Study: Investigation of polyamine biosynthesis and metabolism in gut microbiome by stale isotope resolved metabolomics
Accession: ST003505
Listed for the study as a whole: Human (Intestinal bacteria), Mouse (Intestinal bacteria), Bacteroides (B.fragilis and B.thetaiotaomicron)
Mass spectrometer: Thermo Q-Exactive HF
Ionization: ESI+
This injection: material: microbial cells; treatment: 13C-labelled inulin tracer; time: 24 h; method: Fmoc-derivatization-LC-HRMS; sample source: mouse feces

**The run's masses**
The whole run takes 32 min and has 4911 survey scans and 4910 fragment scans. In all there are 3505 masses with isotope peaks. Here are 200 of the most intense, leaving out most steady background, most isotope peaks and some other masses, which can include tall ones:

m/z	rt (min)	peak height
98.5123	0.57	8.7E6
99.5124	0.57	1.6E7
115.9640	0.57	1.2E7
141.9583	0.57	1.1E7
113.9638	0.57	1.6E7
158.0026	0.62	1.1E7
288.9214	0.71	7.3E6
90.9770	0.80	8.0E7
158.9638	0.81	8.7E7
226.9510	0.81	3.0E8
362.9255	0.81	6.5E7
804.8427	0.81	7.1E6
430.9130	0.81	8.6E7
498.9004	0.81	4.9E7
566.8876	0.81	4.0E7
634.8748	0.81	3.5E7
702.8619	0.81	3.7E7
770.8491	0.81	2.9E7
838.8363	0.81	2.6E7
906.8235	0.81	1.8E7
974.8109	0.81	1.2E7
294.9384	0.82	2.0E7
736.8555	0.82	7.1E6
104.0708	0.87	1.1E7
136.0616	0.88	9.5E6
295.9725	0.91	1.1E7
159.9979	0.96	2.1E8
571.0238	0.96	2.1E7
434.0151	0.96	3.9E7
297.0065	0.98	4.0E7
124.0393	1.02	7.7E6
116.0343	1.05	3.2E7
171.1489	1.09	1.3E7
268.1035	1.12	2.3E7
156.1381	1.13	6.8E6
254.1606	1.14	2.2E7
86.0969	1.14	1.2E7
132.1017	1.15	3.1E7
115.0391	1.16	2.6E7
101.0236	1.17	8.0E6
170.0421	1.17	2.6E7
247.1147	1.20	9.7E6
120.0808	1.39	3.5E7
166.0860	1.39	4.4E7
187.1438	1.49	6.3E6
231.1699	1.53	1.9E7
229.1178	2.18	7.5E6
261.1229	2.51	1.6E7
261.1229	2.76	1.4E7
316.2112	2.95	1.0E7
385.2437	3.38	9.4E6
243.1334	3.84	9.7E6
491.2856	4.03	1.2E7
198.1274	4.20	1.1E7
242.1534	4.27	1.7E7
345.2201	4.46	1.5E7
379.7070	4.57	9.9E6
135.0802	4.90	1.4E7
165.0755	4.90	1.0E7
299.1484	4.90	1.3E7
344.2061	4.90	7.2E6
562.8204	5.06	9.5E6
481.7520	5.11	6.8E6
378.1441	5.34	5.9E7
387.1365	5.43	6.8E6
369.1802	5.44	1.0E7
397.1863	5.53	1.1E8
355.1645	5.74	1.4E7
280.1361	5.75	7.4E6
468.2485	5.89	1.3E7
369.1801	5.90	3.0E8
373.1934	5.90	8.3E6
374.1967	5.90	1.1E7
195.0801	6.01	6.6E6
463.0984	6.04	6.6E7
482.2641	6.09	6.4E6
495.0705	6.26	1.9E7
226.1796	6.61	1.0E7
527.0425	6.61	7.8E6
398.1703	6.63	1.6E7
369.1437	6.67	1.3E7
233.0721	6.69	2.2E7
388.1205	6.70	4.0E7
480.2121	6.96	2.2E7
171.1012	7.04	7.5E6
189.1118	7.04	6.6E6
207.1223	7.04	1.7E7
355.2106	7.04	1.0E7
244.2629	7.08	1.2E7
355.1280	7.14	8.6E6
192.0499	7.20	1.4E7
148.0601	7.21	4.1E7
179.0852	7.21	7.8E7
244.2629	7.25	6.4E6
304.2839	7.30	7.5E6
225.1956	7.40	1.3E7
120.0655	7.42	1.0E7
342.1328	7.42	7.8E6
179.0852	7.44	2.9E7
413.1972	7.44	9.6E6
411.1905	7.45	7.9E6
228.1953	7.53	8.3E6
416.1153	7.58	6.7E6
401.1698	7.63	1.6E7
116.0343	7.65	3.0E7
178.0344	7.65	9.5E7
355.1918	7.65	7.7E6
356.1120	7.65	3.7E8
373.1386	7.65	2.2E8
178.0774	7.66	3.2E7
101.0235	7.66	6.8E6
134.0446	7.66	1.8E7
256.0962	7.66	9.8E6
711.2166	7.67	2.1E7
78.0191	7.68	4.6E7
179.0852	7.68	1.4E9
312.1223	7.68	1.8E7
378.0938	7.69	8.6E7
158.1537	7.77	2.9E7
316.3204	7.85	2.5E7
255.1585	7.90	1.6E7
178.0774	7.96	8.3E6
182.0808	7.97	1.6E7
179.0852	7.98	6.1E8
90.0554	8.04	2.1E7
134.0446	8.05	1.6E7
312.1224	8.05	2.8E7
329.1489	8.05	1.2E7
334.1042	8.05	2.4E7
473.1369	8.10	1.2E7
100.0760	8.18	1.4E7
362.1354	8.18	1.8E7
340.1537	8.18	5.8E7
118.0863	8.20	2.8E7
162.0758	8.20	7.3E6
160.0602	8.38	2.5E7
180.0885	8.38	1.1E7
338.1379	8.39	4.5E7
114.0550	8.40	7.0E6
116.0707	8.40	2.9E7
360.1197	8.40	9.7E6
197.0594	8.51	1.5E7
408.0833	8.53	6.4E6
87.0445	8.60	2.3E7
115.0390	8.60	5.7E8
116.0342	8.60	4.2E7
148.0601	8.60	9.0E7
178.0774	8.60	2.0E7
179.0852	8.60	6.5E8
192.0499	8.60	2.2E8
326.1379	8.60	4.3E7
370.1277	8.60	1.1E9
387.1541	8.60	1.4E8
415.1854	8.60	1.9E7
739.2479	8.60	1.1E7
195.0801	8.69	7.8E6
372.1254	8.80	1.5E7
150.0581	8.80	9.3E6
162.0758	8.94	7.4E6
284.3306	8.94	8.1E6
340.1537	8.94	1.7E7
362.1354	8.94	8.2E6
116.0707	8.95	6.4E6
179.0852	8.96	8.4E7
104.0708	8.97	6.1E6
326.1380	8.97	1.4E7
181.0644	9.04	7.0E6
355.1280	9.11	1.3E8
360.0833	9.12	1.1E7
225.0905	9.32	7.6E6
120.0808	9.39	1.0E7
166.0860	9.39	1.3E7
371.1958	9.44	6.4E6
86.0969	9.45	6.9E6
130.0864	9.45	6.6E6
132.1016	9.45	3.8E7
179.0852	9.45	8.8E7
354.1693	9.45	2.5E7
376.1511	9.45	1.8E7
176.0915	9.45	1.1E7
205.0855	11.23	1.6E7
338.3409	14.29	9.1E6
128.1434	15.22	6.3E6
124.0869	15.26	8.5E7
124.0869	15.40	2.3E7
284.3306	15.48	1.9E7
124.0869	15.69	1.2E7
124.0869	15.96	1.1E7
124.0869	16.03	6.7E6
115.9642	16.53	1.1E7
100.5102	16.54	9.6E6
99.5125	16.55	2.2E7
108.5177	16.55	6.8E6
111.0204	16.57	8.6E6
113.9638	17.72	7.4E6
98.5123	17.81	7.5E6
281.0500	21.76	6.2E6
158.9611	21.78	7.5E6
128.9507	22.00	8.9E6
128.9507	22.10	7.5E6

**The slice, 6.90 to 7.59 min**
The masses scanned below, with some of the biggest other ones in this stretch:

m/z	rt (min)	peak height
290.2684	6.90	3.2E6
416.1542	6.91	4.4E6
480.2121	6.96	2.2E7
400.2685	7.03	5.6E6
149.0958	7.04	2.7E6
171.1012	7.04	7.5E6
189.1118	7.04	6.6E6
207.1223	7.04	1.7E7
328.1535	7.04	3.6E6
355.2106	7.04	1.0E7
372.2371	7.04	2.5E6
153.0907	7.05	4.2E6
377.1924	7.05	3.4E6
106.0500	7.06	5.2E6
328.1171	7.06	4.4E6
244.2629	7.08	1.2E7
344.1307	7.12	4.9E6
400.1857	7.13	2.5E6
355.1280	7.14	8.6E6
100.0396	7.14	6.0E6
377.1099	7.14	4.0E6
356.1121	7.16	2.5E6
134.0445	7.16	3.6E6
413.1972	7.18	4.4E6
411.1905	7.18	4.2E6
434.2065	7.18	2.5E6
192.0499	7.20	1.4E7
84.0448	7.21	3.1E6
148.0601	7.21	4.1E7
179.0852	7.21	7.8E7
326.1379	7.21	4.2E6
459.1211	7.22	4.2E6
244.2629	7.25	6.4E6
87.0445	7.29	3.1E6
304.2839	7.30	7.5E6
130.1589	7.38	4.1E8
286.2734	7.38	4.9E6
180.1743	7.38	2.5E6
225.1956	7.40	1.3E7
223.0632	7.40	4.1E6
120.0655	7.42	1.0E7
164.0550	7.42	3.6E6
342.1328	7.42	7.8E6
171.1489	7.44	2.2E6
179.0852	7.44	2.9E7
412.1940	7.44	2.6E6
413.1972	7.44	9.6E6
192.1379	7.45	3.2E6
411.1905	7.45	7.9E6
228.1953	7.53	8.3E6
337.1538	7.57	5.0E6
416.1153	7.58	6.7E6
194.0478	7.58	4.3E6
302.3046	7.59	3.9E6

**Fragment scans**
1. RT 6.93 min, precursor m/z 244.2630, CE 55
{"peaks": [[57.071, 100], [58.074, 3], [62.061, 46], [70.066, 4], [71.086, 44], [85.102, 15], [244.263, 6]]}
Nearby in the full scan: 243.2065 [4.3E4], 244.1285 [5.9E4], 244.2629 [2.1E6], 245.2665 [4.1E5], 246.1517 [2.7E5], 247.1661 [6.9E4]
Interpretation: Ion C15H34NO+, likely [M+H]+ of C15H33NO; structure open. (p = 0.98).
Ranked candidates for C15H33NO [M+H]+: 0.16 2-(tridecan-2-ylamino)ethanol, CCCCCCCCCCCC(C)NCCO; 0.84 not listed

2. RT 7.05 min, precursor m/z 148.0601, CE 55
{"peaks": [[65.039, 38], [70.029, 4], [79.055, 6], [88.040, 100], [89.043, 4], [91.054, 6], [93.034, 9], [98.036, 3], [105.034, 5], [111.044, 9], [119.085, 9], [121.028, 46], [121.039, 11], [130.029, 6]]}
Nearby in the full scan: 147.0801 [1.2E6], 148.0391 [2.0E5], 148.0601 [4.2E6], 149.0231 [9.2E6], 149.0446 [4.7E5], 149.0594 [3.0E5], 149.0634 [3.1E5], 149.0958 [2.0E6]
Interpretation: Ion C5H10NO4+, likely [M+H]+ of C5H9NO4; structure open. (p = 0.99).
Ranked candidates for C5H9NO4 [M+H]+: 0.13 3-Aminopentanedioic acid, NC(CC(=O)O)CC(=O)O; 0.05 3-amino-4-methoxy-4-oxobutanoic acid, COC(=O)C(N)CC(=O)O; 0.82 not listed

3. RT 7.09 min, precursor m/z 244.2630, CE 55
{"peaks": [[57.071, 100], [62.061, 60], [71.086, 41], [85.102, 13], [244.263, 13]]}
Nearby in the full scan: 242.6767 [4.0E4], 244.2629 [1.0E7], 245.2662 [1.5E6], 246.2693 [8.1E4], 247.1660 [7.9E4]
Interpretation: Fragments: 71.086 C5H11+, 62.061 C2H8NO+, 57.071 C4H9+. Ion C15H34NO+, likely [M+H]+ of C15H33NO; structure open. (p = 0.99).
Ranked candidates for C15H33NO [M+H]+: 0.16 2-(tridecan-2-ylamino)ethanol, CCCCCCCCCCCC(C)NCCO; 0.84 not listed

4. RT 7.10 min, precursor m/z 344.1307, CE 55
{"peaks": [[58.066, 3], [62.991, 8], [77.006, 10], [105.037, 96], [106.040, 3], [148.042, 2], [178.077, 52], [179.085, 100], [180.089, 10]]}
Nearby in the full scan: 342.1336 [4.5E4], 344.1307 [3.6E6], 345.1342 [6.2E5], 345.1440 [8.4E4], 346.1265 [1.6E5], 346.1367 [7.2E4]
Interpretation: Ion formula C19H22NO3S+; adduct and structure open. (p = 0.96) Class: Fluorenes.

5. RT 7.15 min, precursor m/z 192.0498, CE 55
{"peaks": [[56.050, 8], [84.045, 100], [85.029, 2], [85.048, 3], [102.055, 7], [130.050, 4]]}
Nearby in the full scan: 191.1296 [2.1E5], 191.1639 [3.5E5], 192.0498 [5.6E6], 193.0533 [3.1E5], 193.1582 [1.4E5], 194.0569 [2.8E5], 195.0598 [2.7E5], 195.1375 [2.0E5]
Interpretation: Fragment formulas: 102.055 C4H8NO2+, 84.045 C4H6NO+, 56.050 C3H6N+. Ion C6H10NO6+, likely [M+H]+ of C6H9NO6; structure open. (p = 0.97). Class: Carboxylic acids and derivatives.
Ranked candidates for C6H9NO6 [M+H]+: 0.27 2-amino-5-carboxyoxy-5-oxopentanoic acid, NC(CCC(=O)OC(=O)O)C(=O)O; 0.07 4-amino-5-carboxyoxy-5-oxopentanoic acid, NC(CCC(=O)O)C(=O)OC(=O)O; 0.66 not listed

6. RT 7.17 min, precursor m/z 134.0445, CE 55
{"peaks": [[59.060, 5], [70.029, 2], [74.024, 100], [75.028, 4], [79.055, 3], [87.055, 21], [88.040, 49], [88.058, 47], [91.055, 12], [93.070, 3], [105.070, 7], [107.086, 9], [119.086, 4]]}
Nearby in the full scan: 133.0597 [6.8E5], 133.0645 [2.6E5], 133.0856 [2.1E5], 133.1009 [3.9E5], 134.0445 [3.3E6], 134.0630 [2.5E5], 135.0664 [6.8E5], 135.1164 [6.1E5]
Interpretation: Assigned product ions: 88.040 C3H6NO2+, 74.024 C2H4NO2+. [M+H]+ of C4H7NO4: Aspartic acid, NC(CC(=O)O)C(=O)O. (p = 0.96). Class: Carboxylic acids and derivatives.
Ranked candidates for C4H7NO4 [M+H]+: 0.96 Aspartic acid, NC(CC(=O)O)C(=O)O; 0.04 not listed

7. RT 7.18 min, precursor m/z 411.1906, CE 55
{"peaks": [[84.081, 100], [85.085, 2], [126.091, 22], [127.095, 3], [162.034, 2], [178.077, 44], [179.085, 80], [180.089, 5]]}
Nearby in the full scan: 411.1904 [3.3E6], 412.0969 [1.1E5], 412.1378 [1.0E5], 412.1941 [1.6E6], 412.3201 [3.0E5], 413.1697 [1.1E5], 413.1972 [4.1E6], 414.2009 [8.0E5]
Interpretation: Assigned product ions: 179.085 C14H11+, 126.091 C7H12NO+, 84.081 C5H10N+. Ion C23H27N2O5+, likely [M+H]+ of C23H26N2O5; structure open. (p = 0.98). Class: Fluorenes.
Ranked candidates for C23H26N2O5 [M+H]+: 0.26 CC(=O)NCCCCC(NC(=O)OCC1c2ccccc2-c2ccccc21)C(=O)O; 0.09 CC(=O)NC(CCCCNC(=O)OCC1c2ccccc2-c2ccccc21)C(=O)O (in silico); 0.65 not listed

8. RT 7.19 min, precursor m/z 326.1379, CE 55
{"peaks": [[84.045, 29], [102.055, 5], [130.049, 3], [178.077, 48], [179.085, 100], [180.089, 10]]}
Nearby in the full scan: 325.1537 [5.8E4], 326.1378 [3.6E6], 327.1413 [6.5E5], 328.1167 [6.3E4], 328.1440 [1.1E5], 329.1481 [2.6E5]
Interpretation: Ion C19H20NO4+, likely [M+H]+ of C19H19NO4; structure open. (p = 0.80). Class: Fluorenes.
Ranked candidates for C19H19NO4 [M+H]+: 0.09 Fmoc-GABA-OH, O=C(O)CCCNC(=O)OCC1c2ccccc2-c2ccccc21; 0.06 CC(CNC(=O)OCC1c2ccccc2-c2ccccc21)C(=O)O; 0.85 not listed

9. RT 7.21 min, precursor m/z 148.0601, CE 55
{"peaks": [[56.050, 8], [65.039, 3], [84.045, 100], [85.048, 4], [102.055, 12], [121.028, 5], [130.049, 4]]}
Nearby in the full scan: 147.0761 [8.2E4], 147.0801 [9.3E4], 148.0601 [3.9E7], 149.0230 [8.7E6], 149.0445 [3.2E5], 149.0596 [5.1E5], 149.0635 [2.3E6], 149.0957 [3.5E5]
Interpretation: Assigned ions: 130.049 C5H8NO3+, 102.055 C4H8NO2+, 84.045 C4H6NO+, 56.050 C3H6N+. Neutral formula C5H9NO4 ([M+H]+); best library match glutamic acid, SMILES NC(CCC(=O)O)C(=O)O. Class: Organic acids and derivatives / Carboxylic acids and derivatives.

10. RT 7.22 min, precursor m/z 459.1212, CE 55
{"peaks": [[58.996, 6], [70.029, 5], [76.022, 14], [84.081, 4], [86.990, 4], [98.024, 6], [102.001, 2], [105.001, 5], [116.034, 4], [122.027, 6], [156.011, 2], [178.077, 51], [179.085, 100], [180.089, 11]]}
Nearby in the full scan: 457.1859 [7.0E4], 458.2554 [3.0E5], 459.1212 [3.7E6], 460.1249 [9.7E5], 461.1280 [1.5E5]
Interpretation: Formula candidates: C22H23N2O7S+ 0.68. If right, neutral C22H22N2O7S, [M+H]+. Assuming C22H23N2O7S+: peaks explained: 122.027 C3H8NO2S+, 98.024 C4H4NO2+, 76.022 C2H6NS+. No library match.

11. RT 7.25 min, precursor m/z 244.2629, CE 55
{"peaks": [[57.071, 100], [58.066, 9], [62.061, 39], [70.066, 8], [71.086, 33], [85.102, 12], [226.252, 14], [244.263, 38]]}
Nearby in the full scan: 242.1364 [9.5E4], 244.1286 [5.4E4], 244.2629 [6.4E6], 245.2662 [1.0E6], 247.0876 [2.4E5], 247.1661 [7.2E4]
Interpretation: Ion C15H34NO+, likely [M+H]+ of C15H33NO; structure open. (p = 0.97).
Ranked candidates for C15H33NO [M+H]+: 0.15 2-(tridecan-2-ylamino)ethanol, CCCCCCCCCCCC(C)NCCO; 0.85 not listed

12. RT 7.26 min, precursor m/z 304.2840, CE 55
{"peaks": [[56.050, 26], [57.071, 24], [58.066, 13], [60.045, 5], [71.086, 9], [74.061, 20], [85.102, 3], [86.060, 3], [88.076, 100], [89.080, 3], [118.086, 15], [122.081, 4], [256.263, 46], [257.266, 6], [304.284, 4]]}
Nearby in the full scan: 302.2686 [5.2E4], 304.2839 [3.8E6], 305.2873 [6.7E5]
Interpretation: Tentatively N,N-bis(2-hydroxyethyl)tridecan-1-amine oxide, CCCCCCCCCCCCC[N+]([O-])(CCO)CCO or a related isomer (C17H37NO3, [M+H]+). (p = 0.55) Class: Organonitrogen compounds.

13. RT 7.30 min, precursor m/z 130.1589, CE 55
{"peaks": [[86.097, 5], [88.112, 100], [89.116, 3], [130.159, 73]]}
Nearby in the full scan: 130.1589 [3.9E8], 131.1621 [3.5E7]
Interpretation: Ion formula C8H20N+; adduct and structure open. (p = 1.00) Class: Organonitrogen compounds.

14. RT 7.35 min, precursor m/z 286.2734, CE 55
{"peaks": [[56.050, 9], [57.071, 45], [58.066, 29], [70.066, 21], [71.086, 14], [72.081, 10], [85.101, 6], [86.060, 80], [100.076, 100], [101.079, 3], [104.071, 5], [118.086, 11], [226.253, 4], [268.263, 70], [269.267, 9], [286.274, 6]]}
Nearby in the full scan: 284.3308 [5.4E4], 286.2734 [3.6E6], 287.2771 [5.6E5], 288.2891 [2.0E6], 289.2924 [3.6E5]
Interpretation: Precursor loses H2O to 268.263. Ion C17H36NO2+, likely [M+H]+ of C17H35NO2; structure open. (p = 0.88)

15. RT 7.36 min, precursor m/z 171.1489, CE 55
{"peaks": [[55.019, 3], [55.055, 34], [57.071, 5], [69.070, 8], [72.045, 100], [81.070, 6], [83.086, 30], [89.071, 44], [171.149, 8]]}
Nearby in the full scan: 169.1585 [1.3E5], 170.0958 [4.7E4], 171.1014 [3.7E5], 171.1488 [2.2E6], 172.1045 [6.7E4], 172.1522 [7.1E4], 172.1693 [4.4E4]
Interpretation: Fragment formulas: 89.071 C3H9N2O+, 72.045 C3H6NO+. Ion C9H19N2O+, likely [M+H]+ of C9H18N2O; structure open. (p = 0.91).
Ranked candidates for C9H18N2O [M+H]+: 0.25 3-Cyclohexyl-1,1-dimethylurea, CN(C)C(=O)NC1CCCCC1; 0.75 not listed

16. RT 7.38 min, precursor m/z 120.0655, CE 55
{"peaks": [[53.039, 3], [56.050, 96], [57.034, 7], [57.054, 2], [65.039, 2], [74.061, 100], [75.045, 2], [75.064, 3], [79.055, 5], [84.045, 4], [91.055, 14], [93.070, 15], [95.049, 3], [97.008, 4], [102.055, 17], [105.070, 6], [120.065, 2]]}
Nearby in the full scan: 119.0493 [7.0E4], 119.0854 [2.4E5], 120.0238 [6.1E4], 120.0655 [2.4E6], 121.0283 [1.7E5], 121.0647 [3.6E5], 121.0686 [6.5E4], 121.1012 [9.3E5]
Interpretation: Assigned product ions: 102.055 C4H8NO2+, 84.045 C4H6NO+, 74.061 C3H8NO+, 57.034 C3H5O+, 56.050 C3H6N+. Ion C4H10NO3+, likely [M+H]+ of C4H9NO3; structure open. (p = 0.98). Class: Carboxylic acids and derivatives.
Ranked candidates for C4H9NO3 [M+H]+: 0.16 threonine, CC(O)C(N)C(=O)O; 0.84 not listed

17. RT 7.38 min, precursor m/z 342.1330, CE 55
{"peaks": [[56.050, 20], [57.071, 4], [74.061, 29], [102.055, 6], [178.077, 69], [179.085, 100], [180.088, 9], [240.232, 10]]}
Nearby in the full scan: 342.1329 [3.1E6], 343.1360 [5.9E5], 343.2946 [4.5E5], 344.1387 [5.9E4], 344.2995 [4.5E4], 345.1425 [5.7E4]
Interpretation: Tentatively Fmoc-D-allo-Thr-OH, CC(O)C(NC(=O)OCC1c2ccccc2-c2ccccc21)C(=O)O or a related isomer (C19H19NO5, [M+H]+). (p = 0.64). Class: Fluorenes.
Ranked candidates for C19H19NO5 [M+H]+: 0.44 Fmoc-D-allo-Thr-OH, CC(O)C(NC(=O)OCC1c2ccccc2-c2ccccc21)C(=O)O; 0.11 Fmoc-N-Me-Ser-OH, CN(C(=O)OCC1c2ccccc2-c2ccccc21)C(CO)C(=O)O; 0.06 CC(CO)(NC(=O)OCC1c2ccccc2-c2ccccc21)C(=O)O; 0.03 O=C(NC(CCO)C(=O)O)OCC1c2ccccc2-c2ccccc21; 0.36 not listed

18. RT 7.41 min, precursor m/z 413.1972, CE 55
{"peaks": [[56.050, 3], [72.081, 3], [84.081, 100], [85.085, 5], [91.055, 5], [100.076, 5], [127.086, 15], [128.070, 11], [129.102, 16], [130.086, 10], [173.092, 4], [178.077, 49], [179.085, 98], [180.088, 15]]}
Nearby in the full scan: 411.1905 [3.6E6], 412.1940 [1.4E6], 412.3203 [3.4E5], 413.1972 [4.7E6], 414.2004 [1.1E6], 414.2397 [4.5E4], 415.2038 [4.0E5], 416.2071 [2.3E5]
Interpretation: Ion C23H27N2O5+, likely [M+H]+ of C23H26N2O5; structure open. What was isolated is the M+2 isotope of that ion. (p = 0.78)

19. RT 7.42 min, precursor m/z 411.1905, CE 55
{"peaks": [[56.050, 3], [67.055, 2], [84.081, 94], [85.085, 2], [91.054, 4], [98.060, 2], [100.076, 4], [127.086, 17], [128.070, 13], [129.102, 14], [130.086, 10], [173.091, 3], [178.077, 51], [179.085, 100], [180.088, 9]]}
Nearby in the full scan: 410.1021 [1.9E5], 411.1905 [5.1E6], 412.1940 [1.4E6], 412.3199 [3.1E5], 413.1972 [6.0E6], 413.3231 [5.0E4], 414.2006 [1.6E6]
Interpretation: Ion C23H27N2O5+, likely [M+H]+ of C23H26N2O5; structure open. (p = 0.98). Class: Fluorenes.
Ranked candidates for C23H26N2O5 [M+H]+: 0.26 CC(=O)NCCCCC(NC(=O)OCC1c2ccccc2-c2ccccc21)C(=O)O; 0.09 CC(=O)NC(CCCCNC(=O)OCC1c2ccccc2-c2ccccc21)C(=O)O (in silico); 0.65 not listed

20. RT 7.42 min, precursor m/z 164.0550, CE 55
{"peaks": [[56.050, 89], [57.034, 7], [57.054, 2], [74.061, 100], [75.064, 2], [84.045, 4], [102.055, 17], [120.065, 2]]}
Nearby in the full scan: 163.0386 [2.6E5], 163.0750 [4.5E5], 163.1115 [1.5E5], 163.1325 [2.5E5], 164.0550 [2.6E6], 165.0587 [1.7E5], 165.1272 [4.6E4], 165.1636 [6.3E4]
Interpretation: Fragment formulas: 74.061 C3H8NO+, 56.050 C3H6N+. Ion C5H10NO5+, likely [M+H]+ of C5H9NO5; structure open. (p = 0.99). Class: Carboxylic acids and derivatives.
Ranked candidates for C5H9NO5 [M+H]+: 0.26 2-(carboxyamino)-3-hydroxybutanoic acid, CC(O)C(NC(=O)O)C(=O)O; 0.08 2-amino-3-carboxyoxybutanoic acid, CC(OC(=O)O)C(N)C(=O)O; 0.05 CC(O)C(N)C(=O)OC(=O)O (in silico); 0.61 not listed

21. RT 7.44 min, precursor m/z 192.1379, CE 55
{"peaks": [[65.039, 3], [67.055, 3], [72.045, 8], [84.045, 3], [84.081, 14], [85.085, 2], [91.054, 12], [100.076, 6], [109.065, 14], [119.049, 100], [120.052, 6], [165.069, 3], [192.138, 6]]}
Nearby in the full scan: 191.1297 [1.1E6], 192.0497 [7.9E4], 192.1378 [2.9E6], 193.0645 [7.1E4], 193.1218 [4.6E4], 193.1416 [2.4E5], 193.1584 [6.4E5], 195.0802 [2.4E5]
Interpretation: Ion C12H18NO+, likely [M+H]+ of C12H17NO; structure open. (p = 0.99). Class: Benzene and substituted derivatives.
Ranked candidates for C12H17NO [M+H]+: 0.22 DEET, CCN(CC)C(=O)c1cccc(C)c1; 0.78 not listed

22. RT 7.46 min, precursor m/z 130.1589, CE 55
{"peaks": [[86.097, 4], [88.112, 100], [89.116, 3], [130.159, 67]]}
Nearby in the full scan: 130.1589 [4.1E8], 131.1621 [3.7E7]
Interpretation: Ion formula C8H20N+; adduct and structure open. (p = 1.00) Class: Organonitrogen compounds.

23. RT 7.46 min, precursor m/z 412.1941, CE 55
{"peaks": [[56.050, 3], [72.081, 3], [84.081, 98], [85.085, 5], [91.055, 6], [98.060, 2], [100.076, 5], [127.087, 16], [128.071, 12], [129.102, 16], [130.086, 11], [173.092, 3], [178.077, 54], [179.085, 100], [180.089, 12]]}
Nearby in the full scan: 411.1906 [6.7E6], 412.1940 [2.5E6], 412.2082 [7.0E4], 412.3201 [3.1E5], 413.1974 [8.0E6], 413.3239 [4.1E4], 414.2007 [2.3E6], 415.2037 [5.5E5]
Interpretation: Ion C23H27N2O5+, likely [M+H]+ of C23H26N2O5; structure open. (p = 0.92) Class: Fluorenes. What was isolated is the M+1 isotope of that ion.

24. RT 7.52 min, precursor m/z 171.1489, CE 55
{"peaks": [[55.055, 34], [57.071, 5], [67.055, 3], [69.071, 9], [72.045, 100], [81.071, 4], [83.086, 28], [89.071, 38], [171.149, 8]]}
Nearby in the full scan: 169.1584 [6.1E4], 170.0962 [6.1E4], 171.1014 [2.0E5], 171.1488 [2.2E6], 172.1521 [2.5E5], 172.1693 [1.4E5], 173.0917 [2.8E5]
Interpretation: Assigned ions: 89.071 C3H9N2O+, 72.045 C3H6NO+, 55.055 C4H7+. Ion C9H19N2O+, likely [M+H]+ of C9H18N2O; structure open. (p = 0.91).
Ranked candidates for C9H18N2O [M+H]+: 0.25 3-Cyclohexyl-1,1-dimethylurea, CN(C)C(=O)NC1CCCCC1; 0.75 not listed

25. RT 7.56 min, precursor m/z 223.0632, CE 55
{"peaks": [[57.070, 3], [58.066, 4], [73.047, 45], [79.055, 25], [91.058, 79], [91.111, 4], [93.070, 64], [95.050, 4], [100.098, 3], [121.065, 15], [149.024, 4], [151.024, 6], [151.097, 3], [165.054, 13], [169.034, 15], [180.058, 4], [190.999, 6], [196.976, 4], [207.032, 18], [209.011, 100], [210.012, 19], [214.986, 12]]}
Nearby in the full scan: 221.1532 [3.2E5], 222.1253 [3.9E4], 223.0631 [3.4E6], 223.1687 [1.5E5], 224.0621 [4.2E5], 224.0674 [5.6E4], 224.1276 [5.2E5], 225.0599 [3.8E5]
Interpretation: Low-mass fragments fit 121.065 C8H9O+, 93.070 C7H9+, 79.055 C6H7+. No confident formula. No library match.

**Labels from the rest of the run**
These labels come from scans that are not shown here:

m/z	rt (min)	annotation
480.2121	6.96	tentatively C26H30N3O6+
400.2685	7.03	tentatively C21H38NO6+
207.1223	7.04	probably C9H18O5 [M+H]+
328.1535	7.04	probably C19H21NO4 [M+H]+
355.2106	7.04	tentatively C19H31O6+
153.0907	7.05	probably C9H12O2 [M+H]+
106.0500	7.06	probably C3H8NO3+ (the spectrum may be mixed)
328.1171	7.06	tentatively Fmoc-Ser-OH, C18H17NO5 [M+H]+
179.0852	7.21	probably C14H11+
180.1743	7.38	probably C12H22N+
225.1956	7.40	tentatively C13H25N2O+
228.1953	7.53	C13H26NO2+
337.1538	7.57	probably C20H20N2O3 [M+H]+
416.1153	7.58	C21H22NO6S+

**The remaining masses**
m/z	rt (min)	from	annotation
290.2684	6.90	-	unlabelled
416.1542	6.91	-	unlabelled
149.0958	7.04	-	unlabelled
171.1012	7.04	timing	probably [M+H-2H2O]+ of the molecule that gives 207.1223 (C9H18O5)
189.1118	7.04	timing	probably [M+H-H2O]+ of the molecule that gives 207.1223 (C9H18O5)
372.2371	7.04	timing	probably [M+NH4]+ of the molecule that gives 355.2106 (tentatively C19H30O6)
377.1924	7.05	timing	probably [M+Na]+ of the molecule that gives 355.2106 (tentatively C19H30O6)
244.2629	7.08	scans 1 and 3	probably C15H33NO [M+H]+
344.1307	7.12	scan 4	C19H22NO3S+
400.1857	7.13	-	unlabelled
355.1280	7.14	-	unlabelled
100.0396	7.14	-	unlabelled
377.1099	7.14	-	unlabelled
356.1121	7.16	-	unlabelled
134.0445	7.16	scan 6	Aspartic acid, C4H7NO4 [M+H]+
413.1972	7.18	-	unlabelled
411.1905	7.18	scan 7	probably C23H26N2O5 [M+H]+
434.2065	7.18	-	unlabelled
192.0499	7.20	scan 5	probably C6H9NO6 [M+H]+
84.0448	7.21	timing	probably an in-source fragment of the molecule that gives 192.0499 (C6H9NO6)
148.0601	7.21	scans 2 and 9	putatively glutamic acid, C5H9NO4 [M+H]+
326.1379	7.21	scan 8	probably C19H19NO4 [M+H]+
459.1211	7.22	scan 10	unlabelled
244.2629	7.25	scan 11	probably C15H33NO [M+H]+
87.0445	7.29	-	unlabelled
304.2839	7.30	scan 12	tentatively N,N-bis(2-hydroxyethyl)tridecan-1-amine oxide or an isomer, C17H37NO3 [M+H]+, usually a lab contaminant
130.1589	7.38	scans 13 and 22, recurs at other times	C8H20N+ (perhaps background, or a peak's tail)
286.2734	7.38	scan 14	probably C17H35NO2 [M+H]+
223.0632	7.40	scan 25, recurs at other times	unlabelled (perhaps background, or a peak's tail)
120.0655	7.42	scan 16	probably C4H9NO3 [M+H]+
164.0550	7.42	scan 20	probably C5H9NO5 [M+H]+
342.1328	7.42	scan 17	tentatively Fmoc-D-allo-Thr-OH or an isomer, C19H19NO5 [M+H]+
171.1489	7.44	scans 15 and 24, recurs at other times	probably C9H18N2O [M+H]+ (perhaps background, or a peak's tail)
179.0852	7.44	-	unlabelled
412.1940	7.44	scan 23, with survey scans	probably an isotope peak of 411.1905
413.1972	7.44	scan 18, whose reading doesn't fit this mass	unlabelled
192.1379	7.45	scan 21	probably C12H17NO [M+H]+
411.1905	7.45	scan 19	probably C23H26N2O5 [M+H]+
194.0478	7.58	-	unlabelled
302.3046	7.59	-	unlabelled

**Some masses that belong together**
- At 7.04 min, 3 masses probably come from one molecule, C9H18O5: 207.1223 [M+H]+, 189.1118 [M+H-H2O]+ and 171.1012 [M+H-2H2O]+.
- At 7.04 min, 3 masses probably come from one molecule, C19H30O6: 355.2106 [M+H]+, 377.1924 [M+Na]+ and 372.2371 [M+NH4]+.
- At 7.20 min, 2 masses probably come from one molecule, C6H9NO6: 192.0499 [M+H]+ and 84.0448 fragment.